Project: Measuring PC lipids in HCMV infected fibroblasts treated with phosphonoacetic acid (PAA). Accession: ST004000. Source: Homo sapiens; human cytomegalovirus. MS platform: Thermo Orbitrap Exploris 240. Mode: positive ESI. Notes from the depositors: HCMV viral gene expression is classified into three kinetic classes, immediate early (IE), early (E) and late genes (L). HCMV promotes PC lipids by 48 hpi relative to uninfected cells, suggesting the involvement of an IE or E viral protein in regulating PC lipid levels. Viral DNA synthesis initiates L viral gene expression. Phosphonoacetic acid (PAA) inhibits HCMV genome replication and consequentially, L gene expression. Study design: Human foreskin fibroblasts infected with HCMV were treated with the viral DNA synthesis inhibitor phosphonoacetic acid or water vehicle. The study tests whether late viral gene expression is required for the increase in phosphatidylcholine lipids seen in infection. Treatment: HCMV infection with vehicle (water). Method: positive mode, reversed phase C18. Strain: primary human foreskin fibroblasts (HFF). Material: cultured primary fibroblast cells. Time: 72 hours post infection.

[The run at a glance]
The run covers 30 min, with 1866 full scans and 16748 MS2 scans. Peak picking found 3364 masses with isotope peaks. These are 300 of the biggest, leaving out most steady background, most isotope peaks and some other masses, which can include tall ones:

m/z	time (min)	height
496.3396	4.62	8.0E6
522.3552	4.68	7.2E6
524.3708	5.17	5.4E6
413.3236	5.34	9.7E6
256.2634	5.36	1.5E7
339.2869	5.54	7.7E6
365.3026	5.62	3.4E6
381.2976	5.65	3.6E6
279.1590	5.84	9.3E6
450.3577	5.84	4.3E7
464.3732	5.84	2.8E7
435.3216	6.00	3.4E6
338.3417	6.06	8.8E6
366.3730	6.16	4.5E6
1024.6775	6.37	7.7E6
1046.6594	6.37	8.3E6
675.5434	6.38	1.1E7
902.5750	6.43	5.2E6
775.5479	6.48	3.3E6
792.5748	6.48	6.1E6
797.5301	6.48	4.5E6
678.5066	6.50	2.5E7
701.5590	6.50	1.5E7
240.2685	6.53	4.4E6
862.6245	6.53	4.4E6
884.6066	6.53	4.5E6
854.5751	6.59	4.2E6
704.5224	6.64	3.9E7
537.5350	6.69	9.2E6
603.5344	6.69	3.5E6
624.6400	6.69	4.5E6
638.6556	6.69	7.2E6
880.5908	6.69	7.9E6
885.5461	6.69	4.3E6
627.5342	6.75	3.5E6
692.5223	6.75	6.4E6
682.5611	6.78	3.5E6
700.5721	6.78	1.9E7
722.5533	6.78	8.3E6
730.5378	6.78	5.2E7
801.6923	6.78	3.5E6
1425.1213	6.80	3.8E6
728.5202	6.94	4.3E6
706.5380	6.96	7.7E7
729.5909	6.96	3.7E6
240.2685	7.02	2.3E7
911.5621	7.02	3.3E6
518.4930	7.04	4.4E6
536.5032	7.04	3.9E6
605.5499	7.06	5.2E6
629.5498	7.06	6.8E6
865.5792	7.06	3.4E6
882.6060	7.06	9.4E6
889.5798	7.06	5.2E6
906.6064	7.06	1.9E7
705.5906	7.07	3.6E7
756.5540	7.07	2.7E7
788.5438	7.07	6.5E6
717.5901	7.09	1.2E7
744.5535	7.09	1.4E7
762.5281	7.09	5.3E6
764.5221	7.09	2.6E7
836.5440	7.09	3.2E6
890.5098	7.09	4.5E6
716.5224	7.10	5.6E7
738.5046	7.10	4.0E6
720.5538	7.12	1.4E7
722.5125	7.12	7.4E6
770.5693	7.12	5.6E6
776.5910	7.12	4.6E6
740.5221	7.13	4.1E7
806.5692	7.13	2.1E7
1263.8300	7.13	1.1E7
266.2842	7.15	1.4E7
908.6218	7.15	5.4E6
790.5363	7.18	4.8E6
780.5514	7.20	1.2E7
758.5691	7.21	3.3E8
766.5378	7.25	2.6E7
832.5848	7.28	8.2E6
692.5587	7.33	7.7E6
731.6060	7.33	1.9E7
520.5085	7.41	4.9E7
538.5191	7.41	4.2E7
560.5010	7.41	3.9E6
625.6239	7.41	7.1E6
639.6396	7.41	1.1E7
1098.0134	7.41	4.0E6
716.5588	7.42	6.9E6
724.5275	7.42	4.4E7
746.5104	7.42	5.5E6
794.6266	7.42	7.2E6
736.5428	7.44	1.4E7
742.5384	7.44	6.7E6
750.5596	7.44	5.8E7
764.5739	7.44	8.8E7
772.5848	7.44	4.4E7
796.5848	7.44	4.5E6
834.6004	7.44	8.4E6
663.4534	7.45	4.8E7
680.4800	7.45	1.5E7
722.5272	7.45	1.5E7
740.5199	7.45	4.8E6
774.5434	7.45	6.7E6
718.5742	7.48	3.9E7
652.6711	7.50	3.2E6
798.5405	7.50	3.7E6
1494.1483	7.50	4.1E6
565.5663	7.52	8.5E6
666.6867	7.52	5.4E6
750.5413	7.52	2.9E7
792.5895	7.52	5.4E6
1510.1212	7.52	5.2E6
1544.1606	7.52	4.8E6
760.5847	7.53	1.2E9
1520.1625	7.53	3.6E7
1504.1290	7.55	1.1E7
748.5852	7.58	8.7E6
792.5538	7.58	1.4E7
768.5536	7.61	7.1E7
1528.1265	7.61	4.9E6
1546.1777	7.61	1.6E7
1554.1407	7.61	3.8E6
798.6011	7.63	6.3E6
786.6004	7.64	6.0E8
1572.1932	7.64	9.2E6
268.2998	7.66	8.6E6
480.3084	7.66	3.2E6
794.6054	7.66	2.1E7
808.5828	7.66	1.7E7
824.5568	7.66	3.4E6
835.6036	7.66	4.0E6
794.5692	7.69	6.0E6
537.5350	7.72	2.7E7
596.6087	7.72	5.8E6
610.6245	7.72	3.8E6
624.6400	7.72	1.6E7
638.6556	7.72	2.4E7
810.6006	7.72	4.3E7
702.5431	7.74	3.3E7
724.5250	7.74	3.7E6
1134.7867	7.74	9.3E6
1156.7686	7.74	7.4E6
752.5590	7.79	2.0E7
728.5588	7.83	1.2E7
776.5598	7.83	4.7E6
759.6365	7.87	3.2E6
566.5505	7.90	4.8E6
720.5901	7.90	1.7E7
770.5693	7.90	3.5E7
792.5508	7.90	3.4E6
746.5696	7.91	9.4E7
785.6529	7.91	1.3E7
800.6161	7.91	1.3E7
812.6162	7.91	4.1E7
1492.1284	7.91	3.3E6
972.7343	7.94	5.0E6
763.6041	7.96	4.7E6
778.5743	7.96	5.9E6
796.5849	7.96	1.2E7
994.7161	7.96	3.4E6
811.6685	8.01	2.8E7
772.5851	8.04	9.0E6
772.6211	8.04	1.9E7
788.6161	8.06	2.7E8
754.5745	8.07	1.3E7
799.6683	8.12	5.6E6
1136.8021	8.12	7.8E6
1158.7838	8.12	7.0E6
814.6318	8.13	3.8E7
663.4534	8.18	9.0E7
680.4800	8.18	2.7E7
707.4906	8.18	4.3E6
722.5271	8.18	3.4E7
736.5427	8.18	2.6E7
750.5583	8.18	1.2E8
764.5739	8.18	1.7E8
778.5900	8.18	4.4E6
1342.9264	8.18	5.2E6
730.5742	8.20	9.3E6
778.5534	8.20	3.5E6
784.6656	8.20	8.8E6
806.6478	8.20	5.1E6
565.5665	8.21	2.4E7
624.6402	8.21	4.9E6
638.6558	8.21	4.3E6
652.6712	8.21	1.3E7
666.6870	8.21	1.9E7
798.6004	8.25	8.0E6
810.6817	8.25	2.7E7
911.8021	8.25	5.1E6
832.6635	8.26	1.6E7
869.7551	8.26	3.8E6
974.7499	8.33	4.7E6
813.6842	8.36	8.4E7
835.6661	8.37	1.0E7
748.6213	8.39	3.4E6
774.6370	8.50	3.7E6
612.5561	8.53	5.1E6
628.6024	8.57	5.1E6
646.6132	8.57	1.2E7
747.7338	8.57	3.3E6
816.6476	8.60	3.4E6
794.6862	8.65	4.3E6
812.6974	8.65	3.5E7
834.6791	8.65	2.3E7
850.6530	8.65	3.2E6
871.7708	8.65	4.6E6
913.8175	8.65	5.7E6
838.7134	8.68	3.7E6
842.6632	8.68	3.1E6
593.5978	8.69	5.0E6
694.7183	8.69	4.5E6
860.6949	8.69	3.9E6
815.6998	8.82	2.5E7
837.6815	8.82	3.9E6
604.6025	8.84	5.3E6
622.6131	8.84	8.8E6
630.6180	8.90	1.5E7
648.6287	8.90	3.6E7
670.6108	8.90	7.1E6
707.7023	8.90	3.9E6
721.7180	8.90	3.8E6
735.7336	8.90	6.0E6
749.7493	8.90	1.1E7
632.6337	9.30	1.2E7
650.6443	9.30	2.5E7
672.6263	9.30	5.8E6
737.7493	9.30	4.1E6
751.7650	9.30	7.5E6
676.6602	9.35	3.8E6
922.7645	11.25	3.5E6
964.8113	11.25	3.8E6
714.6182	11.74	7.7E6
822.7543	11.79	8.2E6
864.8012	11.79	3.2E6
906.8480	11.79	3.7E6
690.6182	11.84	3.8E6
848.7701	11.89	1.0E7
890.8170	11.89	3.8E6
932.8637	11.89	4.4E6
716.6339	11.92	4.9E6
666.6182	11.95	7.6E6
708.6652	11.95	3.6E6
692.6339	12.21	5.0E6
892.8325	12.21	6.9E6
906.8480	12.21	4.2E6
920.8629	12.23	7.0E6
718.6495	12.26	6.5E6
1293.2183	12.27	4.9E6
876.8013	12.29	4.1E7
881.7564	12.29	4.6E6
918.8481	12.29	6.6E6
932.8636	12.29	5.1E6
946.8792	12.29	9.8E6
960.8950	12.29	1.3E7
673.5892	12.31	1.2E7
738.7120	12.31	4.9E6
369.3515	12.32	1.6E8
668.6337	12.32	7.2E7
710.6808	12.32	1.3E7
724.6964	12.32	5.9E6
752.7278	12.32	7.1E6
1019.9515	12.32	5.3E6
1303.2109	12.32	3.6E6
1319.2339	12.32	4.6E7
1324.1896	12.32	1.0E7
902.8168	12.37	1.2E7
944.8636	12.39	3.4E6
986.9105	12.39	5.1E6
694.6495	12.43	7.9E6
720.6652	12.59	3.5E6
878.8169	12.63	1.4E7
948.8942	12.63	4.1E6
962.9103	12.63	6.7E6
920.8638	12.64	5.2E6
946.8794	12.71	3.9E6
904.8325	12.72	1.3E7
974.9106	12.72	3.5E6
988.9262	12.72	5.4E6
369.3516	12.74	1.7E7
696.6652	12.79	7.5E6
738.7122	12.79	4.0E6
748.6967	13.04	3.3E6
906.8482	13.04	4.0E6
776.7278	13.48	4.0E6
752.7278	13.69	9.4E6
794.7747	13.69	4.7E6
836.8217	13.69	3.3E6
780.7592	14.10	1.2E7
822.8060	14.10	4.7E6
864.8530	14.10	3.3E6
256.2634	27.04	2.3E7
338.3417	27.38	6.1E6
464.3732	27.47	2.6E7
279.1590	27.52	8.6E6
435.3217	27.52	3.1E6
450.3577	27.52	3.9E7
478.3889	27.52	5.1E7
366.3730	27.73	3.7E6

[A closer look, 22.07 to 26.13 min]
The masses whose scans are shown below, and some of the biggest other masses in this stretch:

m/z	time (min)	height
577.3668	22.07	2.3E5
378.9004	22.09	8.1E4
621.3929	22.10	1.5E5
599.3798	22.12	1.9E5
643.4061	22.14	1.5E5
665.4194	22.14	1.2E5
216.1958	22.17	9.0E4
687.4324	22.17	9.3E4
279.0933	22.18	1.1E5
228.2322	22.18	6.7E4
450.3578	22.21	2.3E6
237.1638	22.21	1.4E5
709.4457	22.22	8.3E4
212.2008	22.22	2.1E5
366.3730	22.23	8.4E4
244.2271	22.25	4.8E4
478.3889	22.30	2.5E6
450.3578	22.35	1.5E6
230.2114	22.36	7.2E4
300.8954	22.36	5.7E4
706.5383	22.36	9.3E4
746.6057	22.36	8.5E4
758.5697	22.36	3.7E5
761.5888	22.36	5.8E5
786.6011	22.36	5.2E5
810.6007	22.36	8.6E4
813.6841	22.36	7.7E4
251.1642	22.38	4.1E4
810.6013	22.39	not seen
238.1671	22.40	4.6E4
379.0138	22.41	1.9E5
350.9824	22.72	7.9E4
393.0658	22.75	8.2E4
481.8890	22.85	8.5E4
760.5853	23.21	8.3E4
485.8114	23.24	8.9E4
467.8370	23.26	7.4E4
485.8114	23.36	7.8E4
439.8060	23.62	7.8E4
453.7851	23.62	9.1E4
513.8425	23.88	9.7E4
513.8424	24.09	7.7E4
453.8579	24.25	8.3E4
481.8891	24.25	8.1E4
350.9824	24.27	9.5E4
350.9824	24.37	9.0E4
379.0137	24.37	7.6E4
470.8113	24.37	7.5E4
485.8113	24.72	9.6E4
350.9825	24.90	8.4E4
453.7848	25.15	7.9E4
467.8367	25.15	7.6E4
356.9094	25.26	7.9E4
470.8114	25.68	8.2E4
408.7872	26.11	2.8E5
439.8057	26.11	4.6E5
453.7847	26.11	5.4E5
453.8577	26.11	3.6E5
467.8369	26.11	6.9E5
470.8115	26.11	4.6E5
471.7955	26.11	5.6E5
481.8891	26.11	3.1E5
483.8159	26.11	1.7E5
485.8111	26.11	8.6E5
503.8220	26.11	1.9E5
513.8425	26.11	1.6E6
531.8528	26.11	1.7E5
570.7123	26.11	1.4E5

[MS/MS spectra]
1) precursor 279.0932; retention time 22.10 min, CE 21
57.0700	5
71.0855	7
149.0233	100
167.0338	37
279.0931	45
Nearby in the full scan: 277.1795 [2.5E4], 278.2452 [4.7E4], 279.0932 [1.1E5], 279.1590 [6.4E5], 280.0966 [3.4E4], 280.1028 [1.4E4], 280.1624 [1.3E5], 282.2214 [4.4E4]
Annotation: No confident formula. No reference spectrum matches. The spectrum may be mixed.

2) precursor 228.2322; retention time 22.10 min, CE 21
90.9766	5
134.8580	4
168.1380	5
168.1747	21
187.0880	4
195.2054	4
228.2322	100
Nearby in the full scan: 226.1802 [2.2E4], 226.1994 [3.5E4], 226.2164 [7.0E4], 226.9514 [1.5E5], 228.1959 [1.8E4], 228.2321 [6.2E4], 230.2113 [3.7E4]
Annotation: Best ion formula, uncertain: C14H30NO+.

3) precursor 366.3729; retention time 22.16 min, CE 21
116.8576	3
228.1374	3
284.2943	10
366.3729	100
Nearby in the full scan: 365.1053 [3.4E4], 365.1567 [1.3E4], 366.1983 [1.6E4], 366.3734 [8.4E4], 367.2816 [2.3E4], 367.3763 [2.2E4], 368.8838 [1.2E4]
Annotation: Composition C24H48NO+; not identified further.
Annotated peaks: 366.3729: precursor | 284.2943: C18H38NO+

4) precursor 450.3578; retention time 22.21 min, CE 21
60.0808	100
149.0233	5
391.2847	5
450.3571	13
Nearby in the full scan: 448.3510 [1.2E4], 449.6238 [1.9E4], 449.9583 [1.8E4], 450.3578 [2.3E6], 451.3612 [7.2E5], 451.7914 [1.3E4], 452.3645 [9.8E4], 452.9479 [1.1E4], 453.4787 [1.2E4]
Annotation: Composition C27H48NO4+; not identified further.
Annotated peaks: 450.3571: precursor | 391.2847: C24H39O4+ | 149.0233: C8H5O3+ | 60.0808: C3H10N+

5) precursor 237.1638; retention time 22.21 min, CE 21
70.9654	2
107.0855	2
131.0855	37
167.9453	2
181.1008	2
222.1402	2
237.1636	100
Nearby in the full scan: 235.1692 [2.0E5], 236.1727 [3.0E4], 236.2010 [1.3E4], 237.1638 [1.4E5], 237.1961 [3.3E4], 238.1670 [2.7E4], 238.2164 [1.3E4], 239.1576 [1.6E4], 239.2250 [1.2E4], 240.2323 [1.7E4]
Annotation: Best ion formula, uncertain: C18H21+.
Annotated peaks: 237.1636: precursor | 181.1008: C14H13+ | 131.0855: C10H11+ | 107.0855: C8H11+

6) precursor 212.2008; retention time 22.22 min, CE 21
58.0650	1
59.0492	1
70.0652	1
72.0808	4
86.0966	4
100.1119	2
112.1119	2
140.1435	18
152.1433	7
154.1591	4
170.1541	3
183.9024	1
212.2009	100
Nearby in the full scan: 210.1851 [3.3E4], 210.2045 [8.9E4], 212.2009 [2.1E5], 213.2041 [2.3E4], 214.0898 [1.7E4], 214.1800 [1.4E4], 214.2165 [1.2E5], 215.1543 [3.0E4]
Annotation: Composition C13H26NO+; not identified further.
Annotated peaks: 212.2009: precursor | 170.1541: C10H20NO+ | 154.1591: C10H20N+ | 152.1433: C10H18N+ | 140.1435: C9H18N+ | 112.1119: C7H14N+ | 100.1119: C6H14N+ | 86.0966: C5H12N+ | 72.0808: C4H10N+ | 70.0652: C4H8N+ | 59.0492: C3H7O+ | 58.0650: C3H8N+

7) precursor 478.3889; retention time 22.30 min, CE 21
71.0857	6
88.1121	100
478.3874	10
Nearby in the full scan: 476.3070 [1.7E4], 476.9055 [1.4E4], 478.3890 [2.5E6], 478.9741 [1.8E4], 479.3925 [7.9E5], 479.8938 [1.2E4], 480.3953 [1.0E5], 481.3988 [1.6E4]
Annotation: Best ion formula, uncertain: C29H52NO4+.
Annotated peaks: 478.3874: precursor | 88.1121: C5H14N+ | 71.0857: C5H11+

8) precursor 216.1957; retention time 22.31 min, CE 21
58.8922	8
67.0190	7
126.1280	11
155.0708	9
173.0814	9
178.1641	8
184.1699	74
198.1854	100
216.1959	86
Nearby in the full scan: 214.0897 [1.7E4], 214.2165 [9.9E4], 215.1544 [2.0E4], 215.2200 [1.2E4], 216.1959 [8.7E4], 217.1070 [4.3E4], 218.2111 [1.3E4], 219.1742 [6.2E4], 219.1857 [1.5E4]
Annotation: C12H26NO2+; most likely C12H25NO2 as [M+H]+. No structure assigned.
Annotated peaks: 216.1959: precursor | 198.1854: C12H24NO+ | 184.1699: C11H22NO+ | 126.1280: C8H16N+

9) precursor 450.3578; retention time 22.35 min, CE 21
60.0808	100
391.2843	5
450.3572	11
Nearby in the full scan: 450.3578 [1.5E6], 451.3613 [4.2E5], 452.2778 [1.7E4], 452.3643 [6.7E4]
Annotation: Composition C27H48NO4+; not identified further.
Annotated peaks: 450.3572: precursor | 391.2843: C24H39O4+ | 60.0808: C3H10N+

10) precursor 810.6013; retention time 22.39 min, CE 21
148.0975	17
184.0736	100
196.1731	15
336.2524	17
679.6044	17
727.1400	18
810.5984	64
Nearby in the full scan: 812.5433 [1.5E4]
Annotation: PC 38:4, C46H84NO8P, [M+H]+; phosphatidylcholine by its class-specific fragments.
Annotated peaks: 810.5984: precursor | 336.2524: C20H34NO3+ | 184.0736: C5H15NO4P+ | 148.0975: C6H14NO3+

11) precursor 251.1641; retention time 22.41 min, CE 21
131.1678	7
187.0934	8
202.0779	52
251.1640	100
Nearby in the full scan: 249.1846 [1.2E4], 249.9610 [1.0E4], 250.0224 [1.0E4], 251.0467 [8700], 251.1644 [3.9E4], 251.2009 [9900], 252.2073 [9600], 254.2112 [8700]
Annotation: Best ion formula, uncertain: C15H23O3+.

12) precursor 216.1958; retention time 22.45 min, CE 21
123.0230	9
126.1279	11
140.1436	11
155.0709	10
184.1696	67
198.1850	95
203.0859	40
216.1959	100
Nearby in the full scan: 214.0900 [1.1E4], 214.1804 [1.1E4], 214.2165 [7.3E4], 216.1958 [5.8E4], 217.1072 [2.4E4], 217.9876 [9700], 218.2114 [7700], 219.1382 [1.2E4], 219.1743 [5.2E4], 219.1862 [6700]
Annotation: C12H26NO2+; most likely C12H25NO2 as [M+H]+. No structure assigned.
Annotated peaks: 216.1959: precursor | 198.1850: C12H24NO+ | 184.1696: C11H22NO+ | 140.1436: C9H18N+ | 126.1279: C8H16N+

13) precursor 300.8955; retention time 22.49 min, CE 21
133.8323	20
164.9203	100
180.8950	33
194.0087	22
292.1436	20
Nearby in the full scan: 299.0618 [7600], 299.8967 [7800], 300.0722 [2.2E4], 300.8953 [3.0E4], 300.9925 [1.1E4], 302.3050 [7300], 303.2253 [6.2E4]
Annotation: Likely inorganic or metal-containing ion.

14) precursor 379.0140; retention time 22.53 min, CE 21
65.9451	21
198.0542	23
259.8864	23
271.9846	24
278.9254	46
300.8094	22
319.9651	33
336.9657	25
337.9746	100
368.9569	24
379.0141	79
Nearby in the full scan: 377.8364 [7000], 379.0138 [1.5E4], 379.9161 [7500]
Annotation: Likely inorganic or metal-containing ion.

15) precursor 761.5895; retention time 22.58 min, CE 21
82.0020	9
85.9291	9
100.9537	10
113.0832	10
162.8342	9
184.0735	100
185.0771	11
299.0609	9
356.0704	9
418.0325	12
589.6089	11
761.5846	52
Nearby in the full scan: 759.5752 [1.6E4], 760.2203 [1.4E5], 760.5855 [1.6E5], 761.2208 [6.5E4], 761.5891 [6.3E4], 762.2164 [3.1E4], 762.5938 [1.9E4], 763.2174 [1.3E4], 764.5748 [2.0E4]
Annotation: [M+H]+ of PC 34:1, C42H82NO8P. The selected precursor is its M+1 isotope peak. The spectrum may be mixed.

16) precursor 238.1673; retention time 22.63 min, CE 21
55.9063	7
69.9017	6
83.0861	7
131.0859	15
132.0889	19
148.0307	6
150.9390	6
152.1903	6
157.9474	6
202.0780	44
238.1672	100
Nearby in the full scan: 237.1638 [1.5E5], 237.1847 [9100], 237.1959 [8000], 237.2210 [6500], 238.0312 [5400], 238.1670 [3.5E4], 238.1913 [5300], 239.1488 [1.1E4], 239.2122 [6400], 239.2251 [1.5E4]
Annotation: Composition C18H21+; not identified further. The selected precursor is its M+1 isotope peak.

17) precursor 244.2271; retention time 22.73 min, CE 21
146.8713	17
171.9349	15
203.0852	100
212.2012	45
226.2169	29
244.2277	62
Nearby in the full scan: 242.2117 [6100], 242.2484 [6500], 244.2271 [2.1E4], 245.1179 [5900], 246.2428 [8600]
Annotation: Best ion formula, uncertain: C14H30NO2+.

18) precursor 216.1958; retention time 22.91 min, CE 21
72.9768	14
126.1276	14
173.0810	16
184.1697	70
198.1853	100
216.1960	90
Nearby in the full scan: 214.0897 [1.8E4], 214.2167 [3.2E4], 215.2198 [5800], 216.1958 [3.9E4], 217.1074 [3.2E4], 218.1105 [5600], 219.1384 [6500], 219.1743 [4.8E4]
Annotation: C12H26NO2+; most likely C12H25NO2 as [M+H]+. No structure assigned.
Annotated peaks: 216.1960: precursor | 198.1853: C12H24NO+ | 184.1697: C11H22NO+ | 126.1276: C8H16N+

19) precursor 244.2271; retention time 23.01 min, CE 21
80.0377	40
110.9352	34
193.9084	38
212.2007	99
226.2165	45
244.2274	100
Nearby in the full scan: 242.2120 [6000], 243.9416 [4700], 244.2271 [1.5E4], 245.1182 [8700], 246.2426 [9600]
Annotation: Composition C14H30NO2+; not identified further.
Annotated peaks: 244.2274: precursor | 226.2165: C14H28NO+ | 212.2007: C13H26NO+

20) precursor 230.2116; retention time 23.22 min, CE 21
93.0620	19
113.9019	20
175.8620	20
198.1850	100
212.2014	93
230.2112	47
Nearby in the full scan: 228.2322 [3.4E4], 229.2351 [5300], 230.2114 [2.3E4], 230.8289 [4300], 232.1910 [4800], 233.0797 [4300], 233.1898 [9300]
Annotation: C13H28NO2+; most likely C13H27NO2 as [M+H]+. No structure assigned.
Annotated peaks: 230.2112: precursor | 212.2014: C13H26NO+ | 198.1850: C12H24NO+

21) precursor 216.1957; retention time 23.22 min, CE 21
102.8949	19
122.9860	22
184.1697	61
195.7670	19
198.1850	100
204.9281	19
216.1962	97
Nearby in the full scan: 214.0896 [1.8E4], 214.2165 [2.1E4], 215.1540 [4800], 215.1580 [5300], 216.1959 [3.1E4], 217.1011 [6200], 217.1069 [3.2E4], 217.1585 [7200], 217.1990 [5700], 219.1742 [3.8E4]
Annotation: Composition C12H26NO2+; not identified further.
Annotated peaks: 216.1962: precursor | 198.1850: C12H24NO+ | 184.1697: C11H22NO+

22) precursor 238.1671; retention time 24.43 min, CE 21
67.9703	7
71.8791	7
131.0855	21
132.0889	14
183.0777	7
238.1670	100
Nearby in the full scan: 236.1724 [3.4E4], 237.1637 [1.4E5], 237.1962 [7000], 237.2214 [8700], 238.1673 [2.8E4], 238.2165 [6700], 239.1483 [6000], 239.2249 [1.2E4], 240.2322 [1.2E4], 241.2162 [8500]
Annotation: Composition C18H21+; not identified further. The selected precursor is its M+1 isotope peak.

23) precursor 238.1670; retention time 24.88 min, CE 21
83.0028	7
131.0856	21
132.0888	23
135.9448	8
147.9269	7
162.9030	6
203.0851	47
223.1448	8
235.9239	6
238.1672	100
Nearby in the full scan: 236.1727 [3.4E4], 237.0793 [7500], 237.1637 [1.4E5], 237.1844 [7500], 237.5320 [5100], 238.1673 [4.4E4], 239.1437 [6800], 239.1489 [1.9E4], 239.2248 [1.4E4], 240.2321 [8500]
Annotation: Composition C18H21+; not identified further. The selected precursor is its M+1 isotope peak.

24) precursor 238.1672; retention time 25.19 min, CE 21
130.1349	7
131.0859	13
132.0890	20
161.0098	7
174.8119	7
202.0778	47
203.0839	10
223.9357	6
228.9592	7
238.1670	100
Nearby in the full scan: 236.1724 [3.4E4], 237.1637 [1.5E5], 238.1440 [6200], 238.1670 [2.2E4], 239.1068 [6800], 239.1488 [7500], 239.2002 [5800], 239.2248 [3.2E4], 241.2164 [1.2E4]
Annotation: Composition C18H21+; not identified further. The selected precursor is its M+1 isotope peak.

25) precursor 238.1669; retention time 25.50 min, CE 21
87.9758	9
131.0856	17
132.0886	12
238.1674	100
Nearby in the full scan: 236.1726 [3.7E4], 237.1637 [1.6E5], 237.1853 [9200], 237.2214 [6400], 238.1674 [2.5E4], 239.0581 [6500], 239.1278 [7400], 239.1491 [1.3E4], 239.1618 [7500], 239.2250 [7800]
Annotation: Composition C18H21+; not identified further. The selected precursor is its M+1 isotope peak.

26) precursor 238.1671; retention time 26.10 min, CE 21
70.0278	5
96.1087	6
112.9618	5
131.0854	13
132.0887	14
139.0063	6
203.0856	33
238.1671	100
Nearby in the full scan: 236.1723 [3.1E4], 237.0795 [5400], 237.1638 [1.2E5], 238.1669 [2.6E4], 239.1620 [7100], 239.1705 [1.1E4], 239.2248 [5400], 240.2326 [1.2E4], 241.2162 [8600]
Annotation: Composition C18H21+; not identified further. The selected precursor is its M+1 isotope peak.

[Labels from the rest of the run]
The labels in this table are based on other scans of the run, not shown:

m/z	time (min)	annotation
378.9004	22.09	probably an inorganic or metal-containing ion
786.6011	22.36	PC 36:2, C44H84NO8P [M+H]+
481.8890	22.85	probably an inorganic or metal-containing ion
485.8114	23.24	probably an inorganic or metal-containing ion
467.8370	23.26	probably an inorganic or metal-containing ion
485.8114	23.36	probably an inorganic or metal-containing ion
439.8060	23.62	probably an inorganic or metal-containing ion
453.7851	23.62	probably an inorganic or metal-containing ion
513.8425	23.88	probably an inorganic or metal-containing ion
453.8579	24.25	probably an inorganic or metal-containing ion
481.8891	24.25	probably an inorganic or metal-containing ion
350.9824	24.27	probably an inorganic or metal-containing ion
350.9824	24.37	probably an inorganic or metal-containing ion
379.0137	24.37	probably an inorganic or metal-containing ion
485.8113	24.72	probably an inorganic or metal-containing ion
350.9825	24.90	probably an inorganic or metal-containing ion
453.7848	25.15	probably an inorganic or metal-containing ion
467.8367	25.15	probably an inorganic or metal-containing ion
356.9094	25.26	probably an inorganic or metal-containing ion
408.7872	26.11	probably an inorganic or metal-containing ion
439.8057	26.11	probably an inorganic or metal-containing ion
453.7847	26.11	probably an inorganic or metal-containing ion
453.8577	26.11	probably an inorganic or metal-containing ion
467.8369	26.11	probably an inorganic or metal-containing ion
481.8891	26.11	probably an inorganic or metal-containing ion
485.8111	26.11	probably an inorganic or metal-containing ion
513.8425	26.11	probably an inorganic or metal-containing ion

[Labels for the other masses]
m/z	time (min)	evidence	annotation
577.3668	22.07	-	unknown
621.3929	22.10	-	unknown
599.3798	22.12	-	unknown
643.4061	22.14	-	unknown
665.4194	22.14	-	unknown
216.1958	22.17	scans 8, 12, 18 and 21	probably C12H25NO2 [M+H]+
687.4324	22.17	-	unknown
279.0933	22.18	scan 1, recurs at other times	unknown (perhaps background, or a peak's tail)
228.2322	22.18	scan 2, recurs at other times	tentatively C14H30NO+ (perhaps background, or a peak's tail)
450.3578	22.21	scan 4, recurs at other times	C27H48NO4+ (perhaps background, or a peak's tail)
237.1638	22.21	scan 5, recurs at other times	tentatively C18H21+ (perhaps background, or a peak's tail)
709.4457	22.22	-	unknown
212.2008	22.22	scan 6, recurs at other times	C13H26NO+ (perhaps background, or a peak's tail)
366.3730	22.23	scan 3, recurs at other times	C24H48NO+ (perhaps background, or a peak's tail)
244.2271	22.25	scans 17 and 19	tentatively C14H30NO2+
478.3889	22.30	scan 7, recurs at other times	tentatively C29H52NO4+ (perhaps background, or a peak's tail)
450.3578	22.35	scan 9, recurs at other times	C27H48NO4+ (perhaps background, or a peak's tail)
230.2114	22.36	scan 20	probably C13H27NO2 [M+H]+
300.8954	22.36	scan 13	probably an inorganic or metal-containing ion
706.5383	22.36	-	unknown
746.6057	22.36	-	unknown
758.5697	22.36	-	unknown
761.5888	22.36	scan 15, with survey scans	probably an isotope peak of 760.5852
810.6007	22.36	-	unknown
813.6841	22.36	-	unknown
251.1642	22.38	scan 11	tentatively C15H23O3+
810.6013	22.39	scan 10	PC 38:4, C46H84NO8P [M+H]+ (not in the survey scan, so doubtful)
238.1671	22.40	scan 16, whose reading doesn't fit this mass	unknown
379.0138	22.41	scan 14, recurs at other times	probably an inorganic or metal-containing ion (perhaps background, or a peak's tail)
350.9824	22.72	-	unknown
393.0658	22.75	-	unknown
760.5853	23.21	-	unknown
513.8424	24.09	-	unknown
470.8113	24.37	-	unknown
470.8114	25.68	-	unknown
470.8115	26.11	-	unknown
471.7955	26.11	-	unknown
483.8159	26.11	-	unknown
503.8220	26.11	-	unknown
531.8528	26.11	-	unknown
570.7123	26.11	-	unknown